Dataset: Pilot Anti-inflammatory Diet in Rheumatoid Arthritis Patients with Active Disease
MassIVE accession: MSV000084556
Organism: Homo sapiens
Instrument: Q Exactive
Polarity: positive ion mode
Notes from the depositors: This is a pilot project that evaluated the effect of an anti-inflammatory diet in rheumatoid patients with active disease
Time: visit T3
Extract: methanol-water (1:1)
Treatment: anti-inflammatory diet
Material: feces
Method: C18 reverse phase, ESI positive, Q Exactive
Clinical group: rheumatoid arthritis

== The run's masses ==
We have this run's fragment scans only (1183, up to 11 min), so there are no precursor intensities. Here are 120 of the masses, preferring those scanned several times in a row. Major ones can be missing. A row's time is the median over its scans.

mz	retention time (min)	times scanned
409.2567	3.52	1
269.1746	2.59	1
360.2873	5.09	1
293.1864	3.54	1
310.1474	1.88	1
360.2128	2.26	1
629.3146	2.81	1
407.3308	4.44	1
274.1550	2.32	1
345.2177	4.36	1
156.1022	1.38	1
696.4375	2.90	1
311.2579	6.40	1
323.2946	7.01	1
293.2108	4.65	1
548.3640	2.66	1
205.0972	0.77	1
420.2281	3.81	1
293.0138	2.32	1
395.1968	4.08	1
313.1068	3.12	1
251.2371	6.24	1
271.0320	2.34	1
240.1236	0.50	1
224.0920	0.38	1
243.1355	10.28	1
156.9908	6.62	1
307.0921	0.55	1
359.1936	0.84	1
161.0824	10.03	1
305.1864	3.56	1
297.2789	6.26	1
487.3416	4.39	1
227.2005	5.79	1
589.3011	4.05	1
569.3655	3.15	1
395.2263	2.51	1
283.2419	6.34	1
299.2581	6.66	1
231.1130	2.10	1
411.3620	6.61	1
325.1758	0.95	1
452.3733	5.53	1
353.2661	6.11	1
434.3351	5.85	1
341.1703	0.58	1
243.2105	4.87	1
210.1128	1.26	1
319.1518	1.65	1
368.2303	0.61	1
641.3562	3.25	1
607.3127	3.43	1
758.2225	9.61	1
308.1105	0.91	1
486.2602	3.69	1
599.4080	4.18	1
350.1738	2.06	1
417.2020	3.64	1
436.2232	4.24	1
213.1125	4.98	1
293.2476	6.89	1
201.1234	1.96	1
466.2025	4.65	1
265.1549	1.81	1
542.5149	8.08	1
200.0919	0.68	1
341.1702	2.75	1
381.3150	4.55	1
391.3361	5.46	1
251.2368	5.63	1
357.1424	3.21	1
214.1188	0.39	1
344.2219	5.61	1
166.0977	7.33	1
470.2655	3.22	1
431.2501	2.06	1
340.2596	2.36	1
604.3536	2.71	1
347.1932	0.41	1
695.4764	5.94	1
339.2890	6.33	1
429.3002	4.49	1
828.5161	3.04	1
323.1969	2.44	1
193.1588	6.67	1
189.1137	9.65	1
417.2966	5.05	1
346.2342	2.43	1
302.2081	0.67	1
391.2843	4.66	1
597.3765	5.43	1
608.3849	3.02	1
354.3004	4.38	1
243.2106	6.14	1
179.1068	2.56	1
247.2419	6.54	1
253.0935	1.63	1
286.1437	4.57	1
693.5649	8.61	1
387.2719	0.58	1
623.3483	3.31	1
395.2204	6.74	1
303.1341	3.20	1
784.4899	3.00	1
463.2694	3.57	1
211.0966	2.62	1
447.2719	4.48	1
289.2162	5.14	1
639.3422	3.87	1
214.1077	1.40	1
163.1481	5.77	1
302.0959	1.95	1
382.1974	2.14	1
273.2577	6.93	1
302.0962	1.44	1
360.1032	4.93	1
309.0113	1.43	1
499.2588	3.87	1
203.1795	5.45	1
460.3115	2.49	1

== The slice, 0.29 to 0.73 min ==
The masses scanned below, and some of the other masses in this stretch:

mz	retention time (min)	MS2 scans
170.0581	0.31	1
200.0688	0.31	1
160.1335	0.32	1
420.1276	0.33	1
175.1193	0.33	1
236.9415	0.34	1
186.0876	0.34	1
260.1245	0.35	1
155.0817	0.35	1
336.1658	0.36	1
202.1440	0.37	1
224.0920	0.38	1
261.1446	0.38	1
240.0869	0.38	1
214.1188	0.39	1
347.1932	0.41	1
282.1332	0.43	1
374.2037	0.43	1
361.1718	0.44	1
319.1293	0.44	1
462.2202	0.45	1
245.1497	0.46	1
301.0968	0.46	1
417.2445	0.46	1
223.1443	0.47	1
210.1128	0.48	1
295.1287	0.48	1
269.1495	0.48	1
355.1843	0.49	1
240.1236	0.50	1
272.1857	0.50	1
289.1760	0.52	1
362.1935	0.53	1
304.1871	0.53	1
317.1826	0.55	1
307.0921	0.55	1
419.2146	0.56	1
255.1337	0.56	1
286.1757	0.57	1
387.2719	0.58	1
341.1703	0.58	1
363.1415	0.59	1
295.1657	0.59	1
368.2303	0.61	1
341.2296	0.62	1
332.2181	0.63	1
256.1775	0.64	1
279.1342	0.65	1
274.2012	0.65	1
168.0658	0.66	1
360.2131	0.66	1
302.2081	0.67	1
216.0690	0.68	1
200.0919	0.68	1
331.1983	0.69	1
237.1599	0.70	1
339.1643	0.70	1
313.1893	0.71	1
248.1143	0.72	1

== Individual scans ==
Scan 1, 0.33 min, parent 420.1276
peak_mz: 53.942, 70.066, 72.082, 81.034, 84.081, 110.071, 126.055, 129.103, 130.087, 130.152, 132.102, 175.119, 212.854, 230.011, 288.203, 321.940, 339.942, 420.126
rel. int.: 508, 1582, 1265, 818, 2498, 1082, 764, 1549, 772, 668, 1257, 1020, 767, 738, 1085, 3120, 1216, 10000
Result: Small ions: 132.102 C6H14NO2+, 130.087 C6H12NO2+, 129.103 C6H13N2O+, 110.071 C5H8N3+, 84.081 C5H10N+, 81.034 C5H5O+. Often a marker: 110.071 (histidine immonium), 84.081 (lysine or pipecolate immonium); isomers are possible.

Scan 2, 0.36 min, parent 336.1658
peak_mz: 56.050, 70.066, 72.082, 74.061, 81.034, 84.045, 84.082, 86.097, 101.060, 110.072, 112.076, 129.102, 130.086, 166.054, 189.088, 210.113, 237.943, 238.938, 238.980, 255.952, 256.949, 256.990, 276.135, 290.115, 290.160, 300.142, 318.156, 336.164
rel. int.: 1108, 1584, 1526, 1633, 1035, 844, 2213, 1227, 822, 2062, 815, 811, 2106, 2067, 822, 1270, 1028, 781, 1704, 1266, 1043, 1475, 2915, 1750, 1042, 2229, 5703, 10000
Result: Losses from the precursor: H2O to 318.156, CH2O2 to 290.160. Small ions: 130.086 C6H12NO2+, 112.076 C6H10NO+, 110.072 C5H8N3+, 101.060 C5H9O2+, 86.097 C5H12N+, 84.082 C5H10N+, 81.034 C5H5O+, 74.061 C3H8NO+, 72.082 C4H10N+, 70.066 C4H8N+, 56.050 C3H6N+. Often a marker: 110.072 (histidine immonium), 86.097 (leucine or isoleucine immonium), 84.082 (lysine or pipecolate immonium); isomers are possible.

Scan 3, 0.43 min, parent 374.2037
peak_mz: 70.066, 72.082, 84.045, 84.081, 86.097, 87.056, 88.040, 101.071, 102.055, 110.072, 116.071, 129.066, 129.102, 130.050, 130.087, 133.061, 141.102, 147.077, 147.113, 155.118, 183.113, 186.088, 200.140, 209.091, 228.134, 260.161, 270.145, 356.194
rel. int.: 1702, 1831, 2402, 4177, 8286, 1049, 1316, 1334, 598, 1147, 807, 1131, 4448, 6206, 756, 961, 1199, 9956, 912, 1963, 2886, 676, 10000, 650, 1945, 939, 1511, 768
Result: C15H28N5O6+; most likely C15H27N5O6 as [M+H]+. No structure assigned. Confidence 0.99.
Peaks:
- 70.066 C4H8N+
- 72.082 C4H10N+
- 84.045 C4H6NO+
- 84.081 C5H10N+
- 86.097 C5H12N+
- 87.056 C3H7N2O+
- 88.040 C3H6NO2+
- 101.071 C4H9N2O+
- 102.055 C4H8NO2+
- 110.072 C5H8N3+
- 116.071 C5H10NO2+
- 129.066 C5H9N2O2+
- 129.102 C6H13N2O+
- 130.050 C5H8NO3+
- 130.087 C6H12NO2+
- 133.061 C4H9N2O3+
- 141.102 C7H13N2O+
- 147.077 C5H11N2O3+
- 147.113 C6H15N2O2+
- 155.118 C8H15N2O+
- 183.113 C9H15N2O2+
- 186.088 C7H12N3O3+
- 200.140 C9H18N3O2+
- 228.134 C10H18N3O3+
- 260.161 C11H22N3O4+
- 270.145 C12H20N3O4+
- 356.194 C15H26N5O5+ (H2O lost)

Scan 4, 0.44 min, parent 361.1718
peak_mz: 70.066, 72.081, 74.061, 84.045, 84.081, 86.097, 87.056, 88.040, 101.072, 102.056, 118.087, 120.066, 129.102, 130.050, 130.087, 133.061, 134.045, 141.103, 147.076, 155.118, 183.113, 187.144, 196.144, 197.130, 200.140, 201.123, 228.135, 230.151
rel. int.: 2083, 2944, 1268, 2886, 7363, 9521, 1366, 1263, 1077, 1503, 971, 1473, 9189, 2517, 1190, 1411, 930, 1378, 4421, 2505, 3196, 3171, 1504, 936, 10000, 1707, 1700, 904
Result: C14H25N4O7+; most likely C14H24N4O7 as [M+H]+. No structure assigned. Confidence 0.92.
Peaks:
- 70.066 C4H8N+
- 72.081 C4H10N+
- 74.061 C3H8NO+
- 84.045 C4H6NO+
- 84.081 C5H10N+
- 86.097 C5H12N+
- 87.056 C3H7N2O+
- 88.040 C3H6NO2+
- 101.072 C4H9N2O+
- 102.056 C4H8NO2+
- 118.087 C5H12NO2+
- 120.066 C4H10NO3+
- 129.102 C6H13N2O+
- 130.050 C5H8NO3+
- 130.087 C6H12NO2+
- 133.061 C4H9N2O3+
- 134.045 C4H8NO4+
- 141.103 C7H13N2O+
- 147.076 C5H11N2O3+
- 155.118 C8H15N2O+
- 183.113 C9H15N2O2+
- 187.144 C9H19N2O2+
- 196.144 C10H18N3O+
- 197.130 C10H17N2O2+
- 200.140 C9H18N3O2+
- 201.123 C9H17N2O3+
- 228.135 C10H18N3O3+
- 230.151 C10H20N3O3+

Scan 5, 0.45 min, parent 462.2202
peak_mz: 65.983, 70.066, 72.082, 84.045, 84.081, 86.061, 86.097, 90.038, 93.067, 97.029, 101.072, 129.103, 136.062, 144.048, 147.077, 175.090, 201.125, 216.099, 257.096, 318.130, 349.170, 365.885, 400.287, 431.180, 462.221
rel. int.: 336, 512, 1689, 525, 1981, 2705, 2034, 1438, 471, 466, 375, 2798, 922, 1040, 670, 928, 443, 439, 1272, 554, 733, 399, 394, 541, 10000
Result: Losses from the precursor: CH5N to 431.180. Small ions: 147.077 C5H11N2O3+, 136.062 C5H6N5+, 129.103 C6H13N2O+, 101.072 C4H9N2O+, 97.029 C5H5O2+, 86.097 C5H12N+, 86.061 C4H8NO+, 84.081 C5H10N+, 72.082 C4H10N+, 70.066 C4H8N+. Often a marker: 136.062 (protonated adenine), 86.097 (leucine or isoleucine immonium), 84.081 (lysine or pipecolate immonium); isomers are possible.

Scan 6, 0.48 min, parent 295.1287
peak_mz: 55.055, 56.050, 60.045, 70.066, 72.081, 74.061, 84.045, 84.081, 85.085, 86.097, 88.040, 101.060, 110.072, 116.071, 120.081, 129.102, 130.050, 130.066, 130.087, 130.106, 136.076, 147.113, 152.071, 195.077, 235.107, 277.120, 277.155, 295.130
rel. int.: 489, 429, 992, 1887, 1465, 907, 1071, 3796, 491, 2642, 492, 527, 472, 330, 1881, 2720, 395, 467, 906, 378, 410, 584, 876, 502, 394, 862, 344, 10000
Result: C14H19N2O5+; most likely C14H18N2O5 as [M+H]+. No structure assigned. Confidence 0.70.
Peaks:
- 55.055 C4H7+
- 56.050 C3H6N+
- 60.045 C2H6NO+
- 70.066 C4H8N+
- 72.081 C4H10N+
- 74.061 C3H8NO+
- 84.045 C4H6NO+
- 84.081 C5H10N+
- 86.097 C5H12N+
- 88.040 C3H6NO2+
- 101.060 C5H9O2+
- 116.071 C5H10NO2+
- 120.081 C8H10N+
- 129.102 C6H13N2O+
- 130.050 C5H8NO3+
- 130.066 C9H8N+
- 130.087 C6H12NO2+
- 136.076 C8H10NO+
- 147.113 C6H15N2O2+
- 152.071 C8H10NO2+
- 195.077 C9H11N2O3+
- 295.130 C14H19N2O5+ precursor

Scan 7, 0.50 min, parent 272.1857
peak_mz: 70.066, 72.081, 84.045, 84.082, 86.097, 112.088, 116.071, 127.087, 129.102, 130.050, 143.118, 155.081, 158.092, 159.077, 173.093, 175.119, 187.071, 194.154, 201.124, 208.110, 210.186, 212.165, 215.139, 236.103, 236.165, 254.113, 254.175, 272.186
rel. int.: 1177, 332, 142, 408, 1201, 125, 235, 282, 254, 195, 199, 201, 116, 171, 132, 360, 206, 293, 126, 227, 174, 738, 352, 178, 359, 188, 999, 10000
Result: C14H26NO4+; most likely C14H25NO4 as [M+H]+. No structure assigned. Confidence 0.79.
Peaks:
- 70.066 C4H8N+
- 72.081 C4H10N+
- 84.045 C4H6NO+
- 84.082 C5H10N+
- 86.097 C5H12N+
- 116.071 C5H10NO2+
- 130.050 C5H8NO3+
- 194.154 C12H20NO+ (C2H6O3 lost)
- 208.110 C12H16O3+•
- 210.186 C13H24NO+ (CH2O3 lost)
- 212.165 C12H22NO2+ (C2H4O2 lost)
- 236.165 C14H22NO2+ (2 H2O lost)
- 254.175 C14H24NO3+ (H2O lost)
- 272.186 C14H26NO4+ precursor

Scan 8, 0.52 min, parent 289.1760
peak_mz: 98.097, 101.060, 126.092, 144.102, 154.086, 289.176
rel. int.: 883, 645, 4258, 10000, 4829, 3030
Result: C13H25N2O5+; most likely C13H24N2O5 as [M+H]+. No structure assigned. Confidence 0.94.
Peaks:
- 98.097 C6H12N+
- 101.060 C5H9O2+
- 126.092 C7H12NO+
- 144.102 C7H14NO2+
- 154.086 C8H12NO2+
- 289.176 C13H25N2O5+ precursor

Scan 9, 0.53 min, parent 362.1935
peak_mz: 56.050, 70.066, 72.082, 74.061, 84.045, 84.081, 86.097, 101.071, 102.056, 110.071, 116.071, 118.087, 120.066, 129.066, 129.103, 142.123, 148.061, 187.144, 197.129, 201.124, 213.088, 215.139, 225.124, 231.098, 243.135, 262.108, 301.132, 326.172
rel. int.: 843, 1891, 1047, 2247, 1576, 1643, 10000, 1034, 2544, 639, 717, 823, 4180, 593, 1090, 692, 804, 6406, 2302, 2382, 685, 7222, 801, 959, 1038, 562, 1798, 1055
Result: C15H28N3O7+; most likely C15H27N3O7 as [M+H]+. No structure assigned. Confidence 0.97.
Peaks:
- 56.050 C3H6N+
- 70.066 C4H8N+
- 72.082 C4H10N+
- 74.061 C3H8NO+
- 84.045 C4H6NO+
- 84.081 C5H10N+
- 86.097 C5H12N+
- 101.071 C4H9N2O+
- 102.056 C4H8NO2+
- 110.071 C5H8N3+
- 116.071 C5H10NO2+
- 118.087 C5H12NO2+
- 120.066 C4H10NO3+
- 129.066 C5H9N2O2+
- 129.103 C6H13N2O+
- 142.123 C8H16NO+
- 148.061 C5H10NO4+
- 187.144 C9H19N2O2+
- 197.129 C10H17N2O2+
- 201.124 C9H17N2O3+
- 213.088 C9H13N2O4+
- 215.139 C10H19N2O3+
- 225.124 C11H17N2O3+
- 231.098 C9H15N2O5+
- 243.135 C11H19N2O4+
- 262.108 C14H16NO4+
- 326.172 C15H24N3O5+ (2 H2O lost)
Ranked candidates for C15H27N3O7 [M+H]+:
- 12% Leu-Thr-Glu, CC(C)CC(N)C(=O)NC(C(=O)NC(CCC(=O)O)C(=O)O)C(C)O
- 9% Ile-Thr-Glu, CCC(C)C(N)C(=O)NC(C(=O)NC(CCC(=O)O)C(=O)O)C(C)O
- 79% not listed

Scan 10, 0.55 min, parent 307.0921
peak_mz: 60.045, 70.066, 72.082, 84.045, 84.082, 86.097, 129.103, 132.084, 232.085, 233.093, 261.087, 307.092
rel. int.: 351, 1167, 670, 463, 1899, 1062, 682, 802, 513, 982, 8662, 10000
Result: Best ion formula, uncertain: C14H15N2O6+. Confidence 0.65.
Peaks:
- 60.045 C2H6NO+
- 70.066 C4H8N+
- 72.082 C4H10N+
- 84.045 C4H6NO+
- 84.082 C5H10N+
- 233.093 C12H13N2O3+ (C2H2O3 lost)
- 261.087 C13H13N2O4+ (CH2O2 lost)
- 307.092 C14H15N2O6+ precursor
Ranked candidates for C14H14N2O6 [M+H]+:
- 13% O=C(O)C(Cc1c[nH]c2ccccc12)NC(=O)C(O)C(=O)O (in silico)
- 87% not listed

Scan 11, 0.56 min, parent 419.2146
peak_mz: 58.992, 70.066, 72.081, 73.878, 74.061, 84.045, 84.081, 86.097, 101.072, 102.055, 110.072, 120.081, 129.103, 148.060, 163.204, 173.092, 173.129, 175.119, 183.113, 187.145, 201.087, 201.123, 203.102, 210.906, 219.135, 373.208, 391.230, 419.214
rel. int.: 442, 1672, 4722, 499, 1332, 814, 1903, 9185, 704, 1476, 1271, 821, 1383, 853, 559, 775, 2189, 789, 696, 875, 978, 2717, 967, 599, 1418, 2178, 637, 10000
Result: C17H31N4O8+; most likely C17H30N4O8 as [M+H]+. No structure assigned. Confidence 0.93.
Peaks:
- 70.066 C4H8N+
- 72.081 C4H10N+
- 74.061 C3H8NO+
- 84.045 C4H6NO+
- 84.081 C5H10N+
- 86.097 C5H12N+
- 101.072 C4H9N2O+
- 102.055 C4H8NO2+
- 110.072 C5H8N3+
- 120.081 C8H10N+
- 129.103 C6H13N2O+
- 148.060 C5H10NO4+
- 173.092 C7H13N2O3+
- 173.129 C8H17N2O2+
- 175.119 C6H15N4O2+
- 183.113 C9H15N2O2+
- 187.145 C9H19N2O2+
- 201.087 C8H13N2O4+
- 219.135 C9H19N2O4+
- 373.208 C16H29N4O6+ (CH2O2 lost)
- 419.214 C17H31N4O8+ precursor

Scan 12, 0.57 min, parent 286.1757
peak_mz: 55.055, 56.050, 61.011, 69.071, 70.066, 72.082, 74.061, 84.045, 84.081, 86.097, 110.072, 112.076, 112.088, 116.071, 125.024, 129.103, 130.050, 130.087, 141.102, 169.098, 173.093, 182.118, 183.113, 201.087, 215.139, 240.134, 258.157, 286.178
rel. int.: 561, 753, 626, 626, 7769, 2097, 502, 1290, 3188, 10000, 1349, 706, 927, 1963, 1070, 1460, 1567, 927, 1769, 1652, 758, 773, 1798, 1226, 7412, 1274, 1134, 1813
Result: C13H24N3O4+; most likely C13H23N3O4 as [M+H]+. No structure assigned. Confidence 0.94. Class: Carboxylic acids and derivatives.
Peaks:
- 55.055 C4H7+
- 56.050 C3H6N+
- 69.071 C5H9+
- 70.066 C4H8N+
- 72.082 C4H10N+
- 74.061 C3H8NO+
- 84.045 C4H6NO+
- 84.081 C5H10N+
- 86.097 C5H12N+
- 110.072 C5H8N3+
- 112.076 C6H10NO+
- 112.088 C5H10N3+
- 116.071 C5H10NO2+
- 125.024 C6H5O3+
- 129.103 C6H13N2O+
- 130.050 C5H8NO3+
- 130.087 C6H12NO2+
- 141.102 C7H13N2O+
- 169.098 C8H13N2O2+
- 173.093 C7H13N2O3+
- 182.118 C10H16NO2+
- 183.113 C9H15N2O2+
- 201.087 C8H13N2O4+ (C5H11N lost)
- 215.139 C10H19N2O3+ (C3H5NO lost)
- 286.178 C13H24N3O4+ precursor

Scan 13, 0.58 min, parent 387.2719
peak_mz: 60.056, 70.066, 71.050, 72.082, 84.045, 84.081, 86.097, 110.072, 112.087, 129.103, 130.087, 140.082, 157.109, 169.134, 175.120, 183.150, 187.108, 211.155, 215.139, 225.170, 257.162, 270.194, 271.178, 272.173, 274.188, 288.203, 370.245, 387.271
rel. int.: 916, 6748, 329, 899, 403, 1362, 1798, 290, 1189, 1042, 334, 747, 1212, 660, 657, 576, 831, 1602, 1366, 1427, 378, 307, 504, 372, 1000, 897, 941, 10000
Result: C17H35N6O4+; most likely C17H34N6O4 as [M+H]+. No structure assigned. Confidence 0.99.
Peaks:
- 70.066 C4H8N+
- 71.050 C4H7O+
- 72.082 C4H10N+
- 84.045 C4H6NO+
- 84.081 C5H10N+
- 86.097 C5H12N+
- 110.072 C5H8N3+
- 112.087 C5H10N3+
- 129.103 C6H13N2O+
- 130.087 C6H12NO2+
- 140.082 C6H10N3O+
- 157.109 C6H13N4O+
- 169.134 C9H17N2O+
- 175.120 C6H15N4O2+
- 183.150 C10H19N2O+
- 187.108 C8H15N2O3+
- 211.155 C10H19N4O+
- 215.139 C10H19N2O3+
- 257.162 C11H21N4O3+
- 270.194 C12H24N5O2+
- 271.178 C12H23N4O3+
- 272.173 C11H22N5O3+
- 274.188 C11H24N5O3+
- 288.203 C12H26N5O3+ (C5H9NO lost)
- 370.245 C17H32N5O4+ (NH3 lost)
- 387.271 C17H35N6O4+ precursor

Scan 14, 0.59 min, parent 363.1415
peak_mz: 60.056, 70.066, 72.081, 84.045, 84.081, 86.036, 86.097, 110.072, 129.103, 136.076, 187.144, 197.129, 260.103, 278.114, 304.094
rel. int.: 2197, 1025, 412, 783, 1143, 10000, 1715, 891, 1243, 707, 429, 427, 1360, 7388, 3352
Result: Small ions: 136.076 C8H10NO+, 129.103 C6H13N2O+, 110.072 C5H8N3+, 86.097 C5H12N+, 84.081 C5H10N+, 84.045 C4H6NO+, 70.066 C4H8N+. Often a marker: 86.097 (leucine or isoleucine immonium); isomers are possible. Candidate ion formulas, none certain: C15H19N6O5+, score 0.24.

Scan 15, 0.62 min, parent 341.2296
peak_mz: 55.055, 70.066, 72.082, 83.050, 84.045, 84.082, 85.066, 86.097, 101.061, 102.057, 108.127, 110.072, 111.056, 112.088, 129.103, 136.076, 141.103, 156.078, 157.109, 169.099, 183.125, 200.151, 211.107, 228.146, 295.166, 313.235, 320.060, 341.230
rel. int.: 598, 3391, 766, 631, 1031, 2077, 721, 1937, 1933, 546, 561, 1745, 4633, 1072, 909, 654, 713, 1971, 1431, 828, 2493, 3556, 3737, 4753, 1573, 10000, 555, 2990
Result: Best ion formula, uncertain: C15H29N6O3+. This ion alone may not settle the call. Confidence 0.70.
Peaks:
- 55.055 C4H7+
- 70.066 C4H8N+
- 72.082 C4H10N+
- 83.050 C5H7O+
- 84.045 C4H6NO+
- 84.082 C5H10N+
- 85.066 C5H9O+
- 86.097 C5H12N+
- 101.061 C5H9O2+
- 110.072 C5H8N3+
- 111.056 C5H7N2O+
- 112.088 C5H10N3+
- 129.103 C6H13N2O+
- 136.076 C8H10NO+
- 141.103 C7H13N2O+
- 156.078 C6H10N3O2+
- 157.109 C6H13N4O+
- 183.125 C8H15N4O+
- 200.151 C8H18N5O+
- 211.107 C8H13N5O2+•
- 228.146 C9H18N5O2+
- 295.166 C13H21N5O3+•
- 313.235 C14H29N6O2+ (CO lost)
- 341.230 C15H29N6O3+ precursor

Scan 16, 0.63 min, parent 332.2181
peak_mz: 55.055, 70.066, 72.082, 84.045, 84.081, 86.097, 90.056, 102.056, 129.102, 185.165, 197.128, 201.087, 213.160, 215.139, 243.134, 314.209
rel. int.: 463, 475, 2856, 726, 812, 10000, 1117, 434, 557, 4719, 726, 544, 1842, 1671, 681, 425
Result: C15H30N3O5+; most likely C15H29N3O5 as [M+H]+. No structure assigned. Confidence 0.97.
Peaks:
- 55.055 C4H7+
- 70.066 C4H8N+
- 72.082 C4H10N+
- 84.045 C4H6NO+
- 84.081 C5H10N+
- 86.097 C5H12N+
- 90.056 C3H8NO2+
- 102.056 C4H8NO2+
- 129.102 C6H13N2O+
- 185.165 C10H21N2O+
- 197.128 C10H17N2O2+
- 201.087 C8H13N2O4+
- 213.160 C11H21N2O2+
- 215.139 C10H19N2O3+
- 243.134 C11H19N2O4+ (C4H11NO lost)
- 314.209 C15H28N3O4+ (H2O lost)
Ranked candidates for C15H29N3O5 [M+H]+:
- 9% Leu-Val-Thr, CC(C)CC(N)C(=O)NC(C(=O)NC(C(=O)O)C(C)O)C(C)C
- 5% Val-Leu-Thr, CC(C)CC(NC(=O)C(N)C(C)C)C(=O)NC(C(=O)O)C(C)O
- 4% Ile-Val-Thr, CCC(C)C(N)C(=O)NC(C(=O)NC(C(=O)O)C(C)O)C(C)C
- 82% not listed

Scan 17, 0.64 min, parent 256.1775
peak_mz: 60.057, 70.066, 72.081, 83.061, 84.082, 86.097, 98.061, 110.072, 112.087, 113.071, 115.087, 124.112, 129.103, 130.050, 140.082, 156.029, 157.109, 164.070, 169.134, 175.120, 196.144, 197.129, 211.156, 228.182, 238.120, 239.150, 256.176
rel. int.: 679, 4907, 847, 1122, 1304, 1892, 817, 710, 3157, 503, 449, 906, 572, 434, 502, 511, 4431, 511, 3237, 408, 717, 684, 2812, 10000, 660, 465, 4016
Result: Best ion formula, uncertain: C11H22N5O2+. Confidence 0.66. Class: Carboxylic acids and derivatives.
Peaks:
- 70.066 C4H8N+
- 72.081 C4H10N+
- 83.061 C4H7N2+
- 84.082 C5H10N+
- 86.097 C5H12N+
- 98.061 C5H8NO+
- 110.072 C5H8N3+
- 112.087 C5H10N3+
- 113.071 C5H9N2O+
- 115.087 C5H11N2O+
- 124.112 C8H14N+
- 129.103 C6H13N2O+
- 140.082 C6H10N3O+
- 157.109 C6H13N4O+ (C5H9NO lost)
- 169.134 C9H17N2O+ (C2H5N3O lost)
- 175.120 C6H15N4O2+ (C5H7N lost)
- 196.144 C10H18N3O+ (CH4N2O lost)
- 197.129 C10H17N2O2+ (CH5N3 lost)
- 211.156 C10H19N4O+ (CH3NO lost)
- 228.182 C10H22N5O+ (CO lost)
- 239.150 C11H19N4O2+ (NH3 lost)
- 256.176 C11H22N5O2+ precursor

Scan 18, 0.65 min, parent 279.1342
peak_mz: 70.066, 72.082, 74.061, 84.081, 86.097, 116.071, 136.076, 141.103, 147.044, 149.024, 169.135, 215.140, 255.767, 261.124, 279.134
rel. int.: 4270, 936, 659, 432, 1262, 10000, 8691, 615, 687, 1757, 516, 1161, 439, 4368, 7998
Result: C14H19N2O4+; most likely C14H18N2O4 as [M+H]+. No structure assigned. Confidence 0.95.
Peaks:
- 70.066 C4H8N+
- 72.082 C4H10N+
- 74.061 C3H8NO+
- 84.081 C5H10N+
- 86.097 C5H12N+
- 116.071 C5H10NO2+
- 136.076 C8H10NO+
- 141.103 C7H13N2O+
- 147.044 C9H7O2+
- 149.024 C8H5O3+
- 261.124 C14H17N2O3+ (H2O lost)
- 279.134 C14H19N2O4+ precursor

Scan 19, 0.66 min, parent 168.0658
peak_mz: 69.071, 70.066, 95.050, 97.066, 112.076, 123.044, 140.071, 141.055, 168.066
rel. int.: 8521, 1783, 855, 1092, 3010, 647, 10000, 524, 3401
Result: Composition C8H10NO3+; not identified further. Confidence 0.99.
Peaks:
- 69.071 C5H9+ (C3HNO3 lost)
- 70.066 C4H8N+ (C4H2O3 lost)
- 95.050 C6H7O+ (C2H3NO2 lost)
- 97.066 C6H9O+ (C2HNO2 lost)
- 112.076 C6H10NO+ (C2O2 lost)
- 123.044 C7H7O2+ (CH3NO lost)
- 140.071 C7H10NO2+ (CO lost)
- 141.055 C7H9O3+ (HCN lost)
- 168.066 C8H10NO3+ precursor

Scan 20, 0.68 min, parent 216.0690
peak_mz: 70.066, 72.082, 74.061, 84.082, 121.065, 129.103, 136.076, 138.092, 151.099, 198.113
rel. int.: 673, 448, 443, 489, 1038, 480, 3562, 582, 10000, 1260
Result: C9H14NO3S+; most likely C9H13NO3S as [M+H]+. No structure assigned. Confidence 0.79.
Peaks:
- 70.066 C4H8N+
- 72.082 C4H10N+
- 74.061 C3H8NO+
- 84.082 C5H10N+
- 121.065 C8H9O+ (CH5NO2S lost)
- 136.076 C8H10NO+ (CH4O2S lost)
- 138.092 C8H12NO+ (CH2O2S lost)
- 151.099 C9H13NO+•
Ranked candidates for C9H13NO3S [M+H]+:
- 10% (4-methoxy-3,5-dimethyl-2-pyridinyl)methanesulfinic acid, COc1c(C)cnc(CS(=O)O)c1C
- 90% not listed

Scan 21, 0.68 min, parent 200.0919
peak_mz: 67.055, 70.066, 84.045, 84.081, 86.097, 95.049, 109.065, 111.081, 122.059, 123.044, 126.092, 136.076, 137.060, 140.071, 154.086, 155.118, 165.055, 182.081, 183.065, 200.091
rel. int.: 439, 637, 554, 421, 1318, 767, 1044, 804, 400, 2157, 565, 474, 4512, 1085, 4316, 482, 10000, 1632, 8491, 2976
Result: Composition C9H14NO4+; not identified further. Confidence 1.00.
Peaks:
- 67.055 C5H7+
- 95.049 C6H7O+
- 109.065 C7H9O+ (C2H5NO3 lost)
- 111.081 C7H11O+ (C2H3NO3 lost)
- 123.044 C7H7O2+ (C2H7NO2 lost)
- 137.060 C8H9O2+ (CH5NO2 lost)
- 154.086 C8H12NO2+ (CH2O2 lost)
- 165.055 C9H9O3+ (H2O + NH3 lost)
- 182.081 C9H12NO3+ (H2O lost)
- 183.065 C9H11O4+ (NH3 lost)
- 200.091 C9H14NO4+ precursor

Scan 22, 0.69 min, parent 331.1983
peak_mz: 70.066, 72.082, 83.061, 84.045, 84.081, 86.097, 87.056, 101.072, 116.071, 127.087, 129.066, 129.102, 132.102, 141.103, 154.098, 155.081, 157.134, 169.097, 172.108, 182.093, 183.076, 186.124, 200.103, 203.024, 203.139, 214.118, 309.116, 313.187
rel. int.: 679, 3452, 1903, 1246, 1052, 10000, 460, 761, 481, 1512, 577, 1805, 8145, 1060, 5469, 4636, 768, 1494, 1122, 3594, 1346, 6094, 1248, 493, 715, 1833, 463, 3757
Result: C14H27N4O5+; most likely C14H26N4O5 as [M+H]+. No structure assigned. Confidence 0.97.
Peaks:
- 70.066 C4H8N+
- 72.082 C4H10N+
- 83.061 C4H7N2+
- 84.045 C4H6NO+
- 84.081 C5H10N+
- 86.097 C5H12N+
- 87.056 C3H7N2O+
- 101.072 C4H9N2O+
- 116.071 C5H10NO2+
- 127.087 C6H11N2O+
- 129.066 C5H9N2O2+
- 129.102 C6H13N2O+
- 132.102 C6H14NO2+
- 141.103 C7H13N2O+
- 154.098 C7H12N3O+
- 155.081 C7H11N2O2+
- 157.134 C8H17N2O+
- 169.097 C8H13N2O2+
- 172.108 C7H14N3O2+
- 182.093 C8H12N3O2+
- 183.076 C8H11N2O3+
- 186.124 C8H16N3O2+
- 200.103 C8H14N3O3+
- 203.139 C9H19N2O3+
- 214.118 C9H16N3O3+
- 313.187 C14H25N4O4+ (H2O lost)

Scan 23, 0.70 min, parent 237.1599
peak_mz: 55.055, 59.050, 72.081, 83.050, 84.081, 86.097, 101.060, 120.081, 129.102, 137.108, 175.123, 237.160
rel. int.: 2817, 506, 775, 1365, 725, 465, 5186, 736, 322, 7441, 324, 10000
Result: Composition C13H21N2O2+; not identified further. Confidence 0.98.
Peaks:
- 55.055 C4H7+
- 59.050 C3H7O+
- 72.081 C4H10N+
- 83.050 C5H7O+
- 84.081 C5H10N+
- 86.097 C5H12N+
- 101.060 C5H9O2+
- 120.081 C8H10N+
- 129.102 C6H13N2O+
- 137.108 C8H13N2+
- 175.123 C11H15N2+ (C2H6O2 lost)
- 237.160 C13H21N2O2+ precursor

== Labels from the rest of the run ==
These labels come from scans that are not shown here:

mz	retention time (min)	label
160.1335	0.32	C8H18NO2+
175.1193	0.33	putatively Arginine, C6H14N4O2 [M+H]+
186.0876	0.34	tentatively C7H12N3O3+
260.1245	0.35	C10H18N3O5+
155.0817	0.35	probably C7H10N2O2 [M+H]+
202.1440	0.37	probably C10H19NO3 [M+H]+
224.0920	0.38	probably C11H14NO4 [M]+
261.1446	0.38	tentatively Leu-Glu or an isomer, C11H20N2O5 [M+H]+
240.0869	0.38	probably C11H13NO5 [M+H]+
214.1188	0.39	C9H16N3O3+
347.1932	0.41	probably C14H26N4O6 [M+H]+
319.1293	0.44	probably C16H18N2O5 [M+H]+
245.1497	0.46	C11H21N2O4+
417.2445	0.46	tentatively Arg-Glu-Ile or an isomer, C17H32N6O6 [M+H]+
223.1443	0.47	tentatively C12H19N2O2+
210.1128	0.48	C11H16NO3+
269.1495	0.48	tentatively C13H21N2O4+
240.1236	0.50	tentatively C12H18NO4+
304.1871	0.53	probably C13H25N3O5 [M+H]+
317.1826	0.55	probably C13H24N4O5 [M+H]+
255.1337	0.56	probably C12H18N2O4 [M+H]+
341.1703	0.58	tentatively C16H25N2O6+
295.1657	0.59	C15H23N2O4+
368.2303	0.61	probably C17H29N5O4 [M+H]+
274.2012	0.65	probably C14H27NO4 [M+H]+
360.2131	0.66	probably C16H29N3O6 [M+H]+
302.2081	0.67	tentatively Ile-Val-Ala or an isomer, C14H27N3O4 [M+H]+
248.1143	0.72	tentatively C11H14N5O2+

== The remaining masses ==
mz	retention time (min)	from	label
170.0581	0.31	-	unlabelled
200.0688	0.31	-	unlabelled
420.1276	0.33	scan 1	unlabelled
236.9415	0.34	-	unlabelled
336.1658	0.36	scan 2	unlabelled
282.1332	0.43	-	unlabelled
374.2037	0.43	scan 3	probably C15H27N5O6 [M+H]+
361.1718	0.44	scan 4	probably C14H24N4O7 [M+H]+
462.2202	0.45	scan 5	unlabelled
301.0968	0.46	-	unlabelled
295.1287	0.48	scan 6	probably C14H18N2O5 [M+H]+
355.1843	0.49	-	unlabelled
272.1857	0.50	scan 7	probably C14H25NO4 [M+H]+
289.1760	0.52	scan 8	probably C13H24N2O5 [M+H]+
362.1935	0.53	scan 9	probably C15H27N3O7 [M+H]+
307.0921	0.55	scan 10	tentatively C14H15N2O6+
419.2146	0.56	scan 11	probably C17H30N4O8 [M+H]+
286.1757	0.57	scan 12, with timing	probably [M+H-H2O]+ of the molecule that gives 304.1871 (C13H25N3O5)
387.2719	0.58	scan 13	probably C17H34N6O4 [M+H]+
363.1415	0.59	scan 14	unlabelled
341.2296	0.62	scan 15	tentatively C15H29N6O3+
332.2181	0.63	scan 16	probably C15H29N3O5 [M+H]+
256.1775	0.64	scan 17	tentatively C11H22N5O2+
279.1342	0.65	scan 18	probably C14H18N2O4 [M+H]+
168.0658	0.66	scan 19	C8H10NO3+
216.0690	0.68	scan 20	probably C9H13NO3S [M+H]+
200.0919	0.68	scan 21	C9H14NO4+
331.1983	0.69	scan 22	probably C14H26N4O5 [M+H]+
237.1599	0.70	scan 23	C13H21N2O2+
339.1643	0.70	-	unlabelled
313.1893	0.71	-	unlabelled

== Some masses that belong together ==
- At 0.53 min, 2 masses probably come from one molecule, C13H25N3O5: 304.1871 [M+H]+ and 286.1757 [M+H-H2O]+.